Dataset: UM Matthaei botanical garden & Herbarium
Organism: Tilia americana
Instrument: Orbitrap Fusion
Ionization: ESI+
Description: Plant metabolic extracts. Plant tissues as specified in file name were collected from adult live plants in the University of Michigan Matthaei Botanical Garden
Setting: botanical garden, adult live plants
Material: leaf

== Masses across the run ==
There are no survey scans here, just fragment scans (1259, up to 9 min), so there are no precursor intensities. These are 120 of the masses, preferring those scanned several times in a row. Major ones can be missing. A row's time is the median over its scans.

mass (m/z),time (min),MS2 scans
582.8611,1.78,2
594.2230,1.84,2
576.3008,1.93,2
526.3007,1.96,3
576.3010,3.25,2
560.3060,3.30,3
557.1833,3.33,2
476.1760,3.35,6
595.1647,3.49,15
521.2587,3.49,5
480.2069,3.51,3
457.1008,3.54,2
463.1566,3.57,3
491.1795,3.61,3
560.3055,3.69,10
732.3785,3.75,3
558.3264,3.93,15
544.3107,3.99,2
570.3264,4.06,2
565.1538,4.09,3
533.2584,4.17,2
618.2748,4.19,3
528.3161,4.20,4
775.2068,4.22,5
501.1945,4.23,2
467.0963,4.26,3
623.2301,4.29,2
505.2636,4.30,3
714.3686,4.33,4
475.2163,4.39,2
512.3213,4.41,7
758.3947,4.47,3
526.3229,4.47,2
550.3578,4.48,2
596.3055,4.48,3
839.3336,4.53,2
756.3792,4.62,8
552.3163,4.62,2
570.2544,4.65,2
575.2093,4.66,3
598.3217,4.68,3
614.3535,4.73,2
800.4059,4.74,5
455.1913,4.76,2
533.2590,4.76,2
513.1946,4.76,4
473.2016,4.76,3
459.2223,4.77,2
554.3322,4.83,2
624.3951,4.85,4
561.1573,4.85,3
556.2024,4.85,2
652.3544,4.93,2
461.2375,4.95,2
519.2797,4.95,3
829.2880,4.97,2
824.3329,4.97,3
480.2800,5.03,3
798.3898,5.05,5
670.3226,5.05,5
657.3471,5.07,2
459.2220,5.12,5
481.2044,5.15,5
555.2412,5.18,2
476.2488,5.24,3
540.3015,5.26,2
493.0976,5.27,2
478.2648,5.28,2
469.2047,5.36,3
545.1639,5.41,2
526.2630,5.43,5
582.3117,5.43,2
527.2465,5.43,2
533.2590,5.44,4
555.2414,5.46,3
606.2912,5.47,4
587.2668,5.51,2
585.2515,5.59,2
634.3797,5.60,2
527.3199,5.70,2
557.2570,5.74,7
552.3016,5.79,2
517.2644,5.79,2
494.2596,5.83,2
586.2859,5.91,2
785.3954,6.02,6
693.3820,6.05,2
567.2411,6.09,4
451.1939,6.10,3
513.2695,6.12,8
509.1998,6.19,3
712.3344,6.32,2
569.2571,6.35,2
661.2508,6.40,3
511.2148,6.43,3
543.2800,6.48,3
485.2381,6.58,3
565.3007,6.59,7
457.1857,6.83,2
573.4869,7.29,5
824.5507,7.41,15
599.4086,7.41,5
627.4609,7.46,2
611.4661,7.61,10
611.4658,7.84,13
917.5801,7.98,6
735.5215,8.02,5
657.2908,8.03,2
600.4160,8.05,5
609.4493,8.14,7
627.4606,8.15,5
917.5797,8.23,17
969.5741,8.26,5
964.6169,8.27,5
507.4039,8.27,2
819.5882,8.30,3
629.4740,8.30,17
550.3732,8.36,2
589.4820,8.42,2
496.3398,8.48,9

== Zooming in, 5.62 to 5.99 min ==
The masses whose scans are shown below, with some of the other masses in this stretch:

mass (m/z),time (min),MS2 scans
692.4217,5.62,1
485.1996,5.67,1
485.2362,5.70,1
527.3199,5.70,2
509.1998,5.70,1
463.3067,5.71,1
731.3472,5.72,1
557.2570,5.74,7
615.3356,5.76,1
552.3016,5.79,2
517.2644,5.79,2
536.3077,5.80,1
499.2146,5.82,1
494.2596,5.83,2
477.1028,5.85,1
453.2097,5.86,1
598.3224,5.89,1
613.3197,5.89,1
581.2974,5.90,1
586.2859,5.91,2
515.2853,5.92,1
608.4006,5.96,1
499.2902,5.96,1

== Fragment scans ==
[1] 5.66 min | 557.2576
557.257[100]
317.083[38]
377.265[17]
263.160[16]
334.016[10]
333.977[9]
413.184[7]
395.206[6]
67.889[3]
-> Best ion formula, uncertain: C25H42NaO12+.
Assigned peaks:
317.083 = C11H18NaO9+
334.016 = C9H11NaO12+•
377.265 = C21H38NaO4+
557.257 = C25H42NaO12+ (precursor)

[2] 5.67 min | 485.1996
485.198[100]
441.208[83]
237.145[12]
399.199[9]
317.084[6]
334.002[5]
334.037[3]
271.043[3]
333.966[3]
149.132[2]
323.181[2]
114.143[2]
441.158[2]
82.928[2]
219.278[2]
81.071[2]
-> Likely formula C21H34O11 ([M+Na]+, ion C21H34NaO11+).
Assigned peaks:
237.145 = C12H22NaO3+
317.084 = C11H18NaO9+
399.199 = C18H32NaO8+ (loss of C3H2O3)
441.208 = C20H34NaO9+ (loss of CO2)
485.198 = C21H34NaO11+ (precursor)

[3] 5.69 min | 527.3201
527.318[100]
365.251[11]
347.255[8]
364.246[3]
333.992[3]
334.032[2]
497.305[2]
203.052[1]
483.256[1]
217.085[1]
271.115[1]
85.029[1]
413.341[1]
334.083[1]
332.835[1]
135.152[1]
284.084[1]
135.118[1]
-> Mass differences fit C6H12O6 to 347.255. Small ions: 85.029 C4H5O2+.

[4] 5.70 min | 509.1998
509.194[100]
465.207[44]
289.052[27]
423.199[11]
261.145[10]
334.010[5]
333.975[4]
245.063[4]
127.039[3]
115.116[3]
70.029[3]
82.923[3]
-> Mass differences fit C3H2O3 to 423.199. Small ions: 70.029 C3H4NO+.

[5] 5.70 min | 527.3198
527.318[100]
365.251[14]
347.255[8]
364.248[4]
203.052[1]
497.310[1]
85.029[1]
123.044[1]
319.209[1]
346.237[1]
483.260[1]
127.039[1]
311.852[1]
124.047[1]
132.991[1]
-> Mass differences fit C6H12O6 to 347.255. Small ions: 85.029 C4H5O2+.

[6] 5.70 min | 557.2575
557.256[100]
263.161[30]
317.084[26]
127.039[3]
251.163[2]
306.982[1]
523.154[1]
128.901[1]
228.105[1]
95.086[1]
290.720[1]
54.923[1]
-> Likely formula C25H42O12 ([M+Na]+, ion C25H42NaO12+).
Assigned peaks:
127.039 = C6H7O3+
251.163 = C15H23O3+
263.161 = C14H24NaO3+
317.084 = C11H18NaO9+
557.256 = C25H42NaO12+ (precursor)

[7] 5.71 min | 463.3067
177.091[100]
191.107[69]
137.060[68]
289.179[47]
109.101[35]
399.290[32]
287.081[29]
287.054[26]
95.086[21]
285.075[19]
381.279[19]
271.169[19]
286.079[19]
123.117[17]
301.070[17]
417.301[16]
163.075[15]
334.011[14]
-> Best ion formula, uncertain: C27H43O6+.
Assigned peaks:
95.086 = C7H11+
109.101 = C8H13+
123.117 = C9H15+
137.060 = C8H9O2+
163.075 = C10H11O2+
177.091 = C11H13O2+
191.107 = C12H15O2+
271.169 = C18H23O2+
289.179 = C18H25O3+
381.279 = C26H37O2+
399.290 = C26H39O3+ (loss of CH2O2 + H2O)
417.301 = C26H41O4+ (loss of CH2O2)
Possible structures for C27H42O6 [M+H]+ (probability):
0.19 CC(=CCCC1(C)CCc2cc(O)cc(C)c2O1)CCC(O)C(C)(O)CCC=C(CO)CO
0.81 none of these

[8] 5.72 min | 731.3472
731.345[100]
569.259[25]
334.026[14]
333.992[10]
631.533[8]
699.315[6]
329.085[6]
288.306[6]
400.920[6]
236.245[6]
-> Best ion formula, uncertain: C35H55O16+. This ion alone may not settle the call.

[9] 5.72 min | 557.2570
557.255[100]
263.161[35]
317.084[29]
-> Likely formula C25H42O12 ([M+Na]+, ion C25H42NaO12+).
Assigned peaks:
263.161 = C14H24NaO3+
317.084 = C11H18NaO9+
557.255 = C25H42NaO12+ (precursor)

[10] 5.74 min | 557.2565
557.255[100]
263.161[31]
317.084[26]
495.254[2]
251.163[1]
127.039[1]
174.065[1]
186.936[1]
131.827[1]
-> Likely formula C25H42O12 ([M+Na]+, ion C25H42NaO12+).
Assigned peaks:
263.161 = C14H24NaO3+
317.084 = C11H18NaO9+
495.254 = C24H40NaO9+ (loss of CH2O3)
557.255 = C25H42NaO12+ (precursor)

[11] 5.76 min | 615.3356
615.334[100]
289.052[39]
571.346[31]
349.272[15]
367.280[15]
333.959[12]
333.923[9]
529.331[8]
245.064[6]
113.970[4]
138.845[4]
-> Likely formula C29H52O12 ([M+Na]+, ion C29H52NaO12+).
Assigned peaks:
245.064 = C8H14NaO7+
289.052 = C9H14NaO9+
349.272 = C20H38NaO3+
571.346 = C28H52NaO10+ (loss of CO2)
615.334 = C29H52NaO12+ (precursor)

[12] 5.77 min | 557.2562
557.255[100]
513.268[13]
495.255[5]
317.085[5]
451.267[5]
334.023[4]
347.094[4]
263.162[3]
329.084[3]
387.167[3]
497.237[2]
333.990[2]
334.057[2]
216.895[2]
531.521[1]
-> Likely formula C25H42O12 ([M+Na]+, ion C25H42NaO12+).
Assigned peaks:
263.162 = C14H24NaO3+
317.085 = C11H18NaO9+
329.084 = C12H18NaO9+
347.094 = C12H20NaO10+
451.267 = C23H40NaO7+
495.255 = C24H40NaO9+ (loss of CH2O3)
513.268 = C24H42NaO10+ (loss of CO2)
557.255 = C25H42NaO12+ (precursor)

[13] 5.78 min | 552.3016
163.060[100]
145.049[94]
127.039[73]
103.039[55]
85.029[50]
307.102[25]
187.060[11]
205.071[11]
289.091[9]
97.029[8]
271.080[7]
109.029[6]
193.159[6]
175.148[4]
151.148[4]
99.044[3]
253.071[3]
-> Appears at about the same time as scan 6, and together they fit one molecule, C25H42O12, as [M+Na]+ there and [M+NH4]+ here. So this ion is probably C25H46NO12+.
Assigned peaks:
85.029 = C4H5O2+
97.029 = C5H5O2+
103.039 = C4H7O3+
109.029 = C6H5O2+
127.039 = C6H7O3+
145.049 = C6H9O4+
163.060 = C6H11O5+
187.060 = C8H11O5+
193.159 = C13H21O+
205.071 = C8H13O6+
271.080 = C12H15O7+
289.091 = C12H17O8+
307.102 = C12H19O9+

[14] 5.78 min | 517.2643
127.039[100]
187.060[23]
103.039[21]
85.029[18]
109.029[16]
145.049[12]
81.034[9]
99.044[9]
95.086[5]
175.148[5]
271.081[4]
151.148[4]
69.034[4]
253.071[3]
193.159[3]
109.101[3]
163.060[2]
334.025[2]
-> Composition C25H41O11+; not identified further.
Assigned peaks:
81.034 = C5H5O+
85.029 = C4H5O2+
95.086 = C7H11+
99.044 = C5H7O2+
103.039 = C4H7O3+
109.029 = C6H5O2+
127.039 = C6H7O3+
145.049 = C6H9O4+
151.148 = C11H19+
175.148 = C13H19+
187.060 = C8H11O5+
271.081 = C12H15O7+

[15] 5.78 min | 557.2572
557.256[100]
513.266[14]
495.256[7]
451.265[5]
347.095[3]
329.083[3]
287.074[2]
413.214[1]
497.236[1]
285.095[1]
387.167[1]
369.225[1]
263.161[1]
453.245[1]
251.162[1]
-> Likely formula C25H42O12 ([M+Na]+, ion C25H42NaO12+).
Assigned peaks:
263.161 = C14H24NaO3+
285.095 = C11H18NaO7+
287.074 = C10H16NaO8+
329.083 = C12H18NaO9+
347.095 = C12H20NaO10+
369.225 = C18H34NaO6+
413.214 = C19H34NaO8+
451.265 = C23H40NaO7+
495.256 = C24H40NaO9+ (loss of CH2O3)
497.236 = C23H38NaO10+ (loss of C2H4O2)
513.266 = C24H42NaO10+ (loss of CO2)
557.256 = C25H42NaO12+ (precursor)

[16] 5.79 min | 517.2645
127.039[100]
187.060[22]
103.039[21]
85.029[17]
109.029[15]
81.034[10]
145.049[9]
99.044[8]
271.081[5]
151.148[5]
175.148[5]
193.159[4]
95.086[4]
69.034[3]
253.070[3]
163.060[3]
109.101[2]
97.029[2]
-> Composition C25H41O11+; not identified further.
Assigned peaks:
81.034 = C5H5O+
85.029 = C4H5O2+
99.044 = C5H7O2+
103.039 = C4H7O3+
109.029 = C6H5O2+
127.039 = C6H7O3+
145.049 = C6H9O4+
151.148 = C11H19+
175.148 = C13H19+
187.060 = C8H11O5+
271.081 = C12H15O7+

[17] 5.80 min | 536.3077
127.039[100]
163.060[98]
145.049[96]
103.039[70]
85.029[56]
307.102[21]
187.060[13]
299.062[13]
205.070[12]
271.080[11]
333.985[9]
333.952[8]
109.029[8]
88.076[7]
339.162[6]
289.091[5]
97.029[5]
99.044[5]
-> Best ion formula, uncertain: C25H46NO11+.
Assigned peaks:
85.029 = C4H5O2+
97.029 = C5H5O2+
99.044 = C5H7O2+
103.039 = C4H7O3+
109.029 = C6H5O2+
127.039 = C6H7O3+
145.049 = C6H9O4+
163.060 = C6H11O5+
187.060 = C8H11O5+
205.070 = C8H13O6+
271.080 = C12H15O7+
289.091 = C12H17O8+
299.062 = C9H15O11+
307.102 = C12H19O9+

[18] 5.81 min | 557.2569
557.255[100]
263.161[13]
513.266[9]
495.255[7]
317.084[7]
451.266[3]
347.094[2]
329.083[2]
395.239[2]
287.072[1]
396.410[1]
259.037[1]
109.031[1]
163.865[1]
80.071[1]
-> Best ion formula, uncertain: C25H42NaO12+.
Assigned peaks:
263.161 = C14H24NaO3+
317.084 = C11H18NaO9+
329.083 = C12H18NaO9+
347.094 = C12H20NaO10+
395.239 = C20H36NaO6+
451.266 = C23H40NaO7+
495.255 = C24H40NaO9+ (loss of CH2O3)
513.266 = C24H42NaO10+ (loss of CO2)
557.255 = C25H42NaO12+ (precursor)

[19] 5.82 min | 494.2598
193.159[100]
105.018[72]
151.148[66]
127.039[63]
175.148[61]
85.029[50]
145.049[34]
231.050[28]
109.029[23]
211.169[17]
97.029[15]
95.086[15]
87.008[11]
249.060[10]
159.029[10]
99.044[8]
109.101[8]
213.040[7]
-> Likely formula C22H36O11 ([M+NH4]+, ion C22H40NO11+). Class: Fatty Acyls.
Assigned peaks:
85.029 = C4H5O2+
87.008 = C3H3O3+
95.086 = C7H11+
97.029 = C5H5O2+
99.044 = C5H7O2+
105.018 = C3H5O4+
109.029 = C6H5O2+
109.101 = C8H13+
127.039 = C6H7O3+
145.049 = C6H9O4+
151.148 = C11H19+
159.029 = C6H7O5+
175.148 = C13H19+
193.159 = C13H21O+
211.169 = C13H23O2+
213.040 = C9H9O6+
231.050 = C9H11O7+
249.060 = C9H13O8+

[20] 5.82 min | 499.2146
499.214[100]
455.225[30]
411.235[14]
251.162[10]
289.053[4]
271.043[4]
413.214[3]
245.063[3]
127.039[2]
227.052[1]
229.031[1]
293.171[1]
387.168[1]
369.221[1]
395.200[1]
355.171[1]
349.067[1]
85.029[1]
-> Appears at about the same time as scan 19, and the two masses fit one molecule, C22H36O11, as [M+NH4]+ there and [M+Na]+ here. The ion is then C22H36NaO11+.
Assigned peaks:
127.039 = C6H7O3+
227.052 = C8H12NaO6+
229.031 = C7H10NaO7+
245.063 = C8H14NaO7+
251.162 = C13H24NaO3+
271.043 = C9H12NaO8+
289.053 = C9H14NaO9+
293.171 = C15H26NaO4+
411.235 = C20H36NaO7+ (loss of C2O4)
413.214 = C19H34NaO8+ (loss of C3H2O3)
455.225 = C21H36NaO9+ (loss of CO2)
499.214 = C22H36NaO11+ (precursor)

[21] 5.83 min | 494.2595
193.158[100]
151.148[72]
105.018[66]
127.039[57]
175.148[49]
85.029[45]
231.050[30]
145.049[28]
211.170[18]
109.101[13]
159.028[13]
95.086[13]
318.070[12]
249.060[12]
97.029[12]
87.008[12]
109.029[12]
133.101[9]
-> Likely formula C22H36O11 ([M+NH4]+, ion C22H40NO11+).
Assigned peaks:
85.029 = C4H5O2+
87.008 = C3H3O3+
95.086 = C7H11+
97.029 = C5H5O2+
105.018 = C3H5O4+
109.029 = C6H5O2+
109.101 = C8H13+
127.039 = C6H7O3+
133.101 = C10H13+
145.049 = C6H9O4+
151.148 = C11H19+
159.028 = C6H7O5+
175.148 = C13H19+
193.158 = C13H21O+
211.170 = C13H23O2+
231.050 = C9H11O7+
249.060 = C9H13O8+

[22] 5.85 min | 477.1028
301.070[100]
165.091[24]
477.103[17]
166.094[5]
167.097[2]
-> Likely formula C22H20O12 ([M+H]+, ion C22H21O12+).
Assigned peaks:
165.091 = C10H13O2+
301.070 = C16H13O6+
477.103 = C22H21O12+ (precursor)
Possible structures for C22H20O12 [M+H]+ (probability):
0.05 Chrysoeriol glucuronide, COc1cc(-c2cc(=O)c3c(O)cc(OC4OC(C(=O)O)C(O)C(O)C4O)cc3o2)ccc1O
0.04 6-O-Methylscutellarin, COc1c(OC2OC(C(=O)O)C(O)C(O)C2O)cc2oc(-c3ccc(O)cc3)cc(=O)c2c1O
0.04 Diosmetin 7-glucuronide, COc1ccc(-c2cc(=O)c3c(O)cc(OC4OC(C(=O)O)C(O)C(O)C4O)cc3o2)cc1O
0.87 none of these

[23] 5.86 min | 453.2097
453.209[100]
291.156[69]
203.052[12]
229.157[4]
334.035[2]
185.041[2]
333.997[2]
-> Likely formula C21H34O9 ([M+Na]+, ion C21H34NaO9+).
Assigned peaks:
203.052 = C6H12NaO6+
229.157 = C14H22NaO+
291.156 = C15H24NaO4+
453.209 = C21H34NaO9+ (precursor)
Possible structures for C21H34O9 [M+Na]+ (probability):
0.32 CC1CC2OC(=O)C(C)C2CC2(C)C(OC3OC(CO)C(O)C(O)C3O)OCCC12
0.68 none of these

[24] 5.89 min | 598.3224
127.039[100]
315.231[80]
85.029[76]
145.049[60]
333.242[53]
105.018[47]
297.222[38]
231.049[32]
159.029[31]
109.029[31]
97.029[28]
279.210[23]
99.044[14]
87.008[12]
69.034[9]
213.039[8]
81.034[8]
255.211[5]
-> Likely formula C30H44O11 ([M+NH4]+, ion C30H48NO11+).
Assigned peaks:
69.034 = C4H5O+
81.034 = C5H5O+
85.029 = C4H5O2+
87.008 = C3H3O3+
97.029 = C5H5O2+
99.044 = C5H7O2+
105.018 = C3H5O4+
109.029 = C6H5O2+
127.039 = C6H7O3+
145.049 = C6H9O4+
159.029 = C6H7O5+
213.039 = C9H9O6+
231.049 = C9H11O7+
255.211 = C19H27+
279.210 = C21H27+
297.222 = C21H29O+
315.231 = C21H31O2+
333.242 = C21H33O3+

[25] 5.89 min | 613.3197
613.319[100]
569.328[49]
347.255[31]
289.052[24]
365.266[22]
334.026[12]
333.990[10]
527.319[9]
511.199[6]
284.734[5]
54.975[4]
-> Likely formula C29H50O12 ([M+Na]+, ion C29H50NaO12+).
Assigned peaks:
289.052 = C9H14NaO9+
347.255 = C20H36NaO3+
365.266 = C20H38NaO4+
527.319 = C26H48NaO9+ (loss of C3H2O3)
569.328 = C28H50NaO10+ (loss of CO2)
613.319 = C29H50NaO12+ (precursor)

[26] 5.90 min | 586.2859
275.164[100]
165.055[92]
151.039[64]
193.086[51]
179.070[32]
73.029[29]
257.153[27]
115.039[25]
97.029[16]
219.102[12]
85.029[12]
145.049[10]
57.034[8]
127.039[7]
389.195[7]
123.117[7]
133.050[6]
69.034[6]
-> Likely formula C28H40O12 ([M+NH4]+, ion C28H44NO12+).
Assigned peaks:
57.034 = C3H5O+
69.034 = C4H5O+
73.029 = C3H5O2+
85.029 = C4H5O2+
97.029 = C5H5O2+
115.039 = C5H7O3+
123.117 = C9H15+
127.039 = C6H7O3+
133.050 = C5H9O4+
145.049 = C6H9O4+
151.039 = C8H7O3+
165.055 = C9H9O3+
179.070 = C10H11O3+
193.086 = C11H13O3+
219.102 = C13H15O3+
257.153 = C17H21O2+
275.164 = C17H23O3+
389.195 = C22H29O6+

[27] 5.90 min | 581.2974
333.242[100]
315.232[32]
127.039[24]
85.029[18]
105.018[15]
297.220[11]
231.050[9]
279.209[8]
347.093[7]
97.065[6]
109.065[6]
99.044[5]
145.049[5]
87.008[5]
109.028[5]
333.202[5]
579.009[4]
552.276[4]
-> Comes out with scan 24, and the two masses fit one molecule, C30H44O11, as [M+NH4]+ there and [M+H]+ here. The ion is then C30H45O11+.
Assigned peaks:
85.029 = C4H5O2+
87.008 = C3H3O3+
97.065 = C6H9O+
99.044 = C5H7O2+
105.018 = C3H5O4+
109.028 = C6H5O2+
109.065 = C7H9O+
127.039 = C6H7O3+
145.049 = C6H9O4+
231.050 = C9H11O7+
297.220 = C21H29O+
315.232 = C21H31O2+
333.242 = C21H33O3+

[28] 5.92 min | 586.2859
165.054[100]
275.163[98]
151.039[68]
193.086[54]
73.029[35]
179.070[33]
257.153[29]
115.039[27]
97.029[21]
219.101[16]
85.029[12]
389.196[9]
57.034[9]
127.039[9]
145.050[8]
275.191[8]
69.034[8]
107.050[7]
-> Likely formula C28H40O12 ([M+NH4]+, ion C28H44NO12+).
Assigned peaks:
57.034 = C3H5O+
69.034 = C4H5O+
73.029 = C3H5O2+
85.029 = C4H5O2+
97.029 = C5H5O2+
107.050 = C7H7O+
115.039 = C5H7O3+
127.039 = C6H7O3+
145.050 = C6H9O4+
151.039 = C8H7O3+
165.054 = C9H9O3+
179.070 = C10H11O3+
193.086 = C11H13O3+
219.101 = C13H15O3+
257.153 = C17H21O2+
275.163 = C17H23O3+
389.196 = C22H29O6+

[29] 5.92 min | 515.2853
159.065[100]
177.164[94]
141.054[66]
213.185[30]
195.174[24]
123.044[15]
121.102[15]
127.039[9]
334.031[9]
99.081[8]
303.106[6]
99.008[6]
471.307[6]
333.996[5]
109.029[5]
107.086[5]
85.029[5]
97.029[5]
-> Best ion formula, uncertain: C26H43O10+.
Assigned peaks:
85.029 = C4H5O2+
97.029 = C5H5O2+
99.008 = C4H3O3+
99.081 = C6H11O+
107.086 = C8H11+
109.029 = C6H5O2+
121.102 = C9H13+
123.044 = C7H7O2+
127.039 = C6H7O3+
141.054 = C7H9O3+
159.065 = C7H11O4+
177.164 = C13H21+
195.174 = C13H23O+
213.185 = C13H25O2+

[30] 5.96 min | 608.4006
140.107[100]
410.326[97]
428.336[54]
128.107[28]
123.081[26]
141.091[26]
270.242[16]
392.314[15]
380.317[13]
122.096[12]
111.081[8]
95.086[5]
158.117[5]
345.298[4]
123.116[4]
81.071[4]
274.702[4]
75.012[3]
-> Mass differences fit C6H12O6 to 428.336. Tentative formulas, best first: C30H58NO11+ 0.70. If C30H58NO11+: fragment formulas: 428.336 C24H46NO5+, 410.326 C24H44NO4+, 380.317 C23H42NO3+, 270.242 C16H32NO2+, 158.117 C8H16NO2+, 141.091 C8H13O2+, 123.116 C9H15+, 123.081 C8H11O+, 111.081 C7H11O+, 95.086 C7H11+.

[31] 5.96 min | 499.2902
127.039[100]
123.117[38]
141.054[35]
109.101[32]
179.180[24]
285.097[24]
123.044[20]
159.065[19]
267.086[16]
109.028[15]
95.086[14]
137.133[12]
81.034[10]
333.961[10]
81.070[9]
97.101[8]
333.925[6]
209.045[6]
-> Best ion formula, uncertain: C26H43O9+.
Assigned peaks:
81.034 = C5H5O+
81.070 = C6H9+
95.086 = C7H11+
97.101 = C7H13+
109.028 = C6H5O2+
109.101 = C8H13+
123.044 = C7H7O2+
123.117 = C9H15+
127.039 = C6H7O3+
137.133 = C10H17+
141.054 = C7H9O3+
159.065 = C7H11O4+
179.180 = C13H23+
209.045 = C10H9O5+
267.086 = C13H15O6+
285.097 = C13H17O7+

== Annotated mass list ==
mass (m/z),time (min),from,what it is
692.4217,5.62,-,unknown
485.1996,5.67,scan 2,probably C21H34O11 [M+Na]+
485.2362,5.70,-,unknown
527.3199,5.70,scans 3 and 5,unknown
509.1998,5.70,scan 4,unknown
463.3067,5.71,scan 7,tentatively C27H43O6+
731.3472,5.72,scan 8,tentatively C35H55O16+
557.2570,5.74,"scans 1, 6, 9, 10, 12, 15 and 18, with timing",probably [M+Na]+ of the molecule that gives 552.3016 (C25H42O12)
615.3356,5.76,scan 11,probably C29H52O12 [M+Na]+
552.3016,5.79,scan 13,probably C25H42O12 [M+NH4]+
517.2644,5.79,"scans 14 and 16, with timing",probably [M+H-H2O]+ of the molecule that gives 552.3016 (C25H42O12)
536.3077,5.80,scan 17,tentatively C25H46NO11+
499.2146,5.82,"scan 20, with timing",probably [M+Na]+ of the molecule that gives 494.2596 (C22H36O11)
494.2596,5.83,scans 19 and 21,probably C22H36O11 [M+NH4]+
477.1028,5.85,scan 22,probably C22H20O12 [M+H]+
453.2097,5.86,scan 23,probably C21H34O9 [M+Na]+
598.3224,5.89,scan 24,probably C30H44O11 [M+NH4]+
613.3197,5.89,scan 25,probably C29H50O12 [M+Na]+
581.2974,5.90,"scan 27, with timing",probably [M+H]+ of the molecule that gives 598.3224 (C30H44O11)
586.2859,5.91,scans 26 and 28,probably C28H40O12 [M+NH4]+
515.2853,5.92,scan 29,tentatively C26H43O10+
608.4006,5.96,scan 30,unknown
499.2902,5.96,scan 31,tentatively C26H43O9+

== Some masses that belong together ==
- At 5.79 min, 3 masses probably come from one molecule, C25H42O12: 552.3016 [M+NH4]+, 557.2570 [M+Na]+ and 517.2644 [M+H-H2O]+.
- At 5.83 min, 2 masses probably come from one molecule, C22H36O11: 494.2596 [M+NH4]+ and 499.2146 [M+Na]+.
- At 5.89 min, 2 masses probably come from one molecule, C30H44O11: 598.3224 [M+NH4]+ and 581.2974 [M+H]+.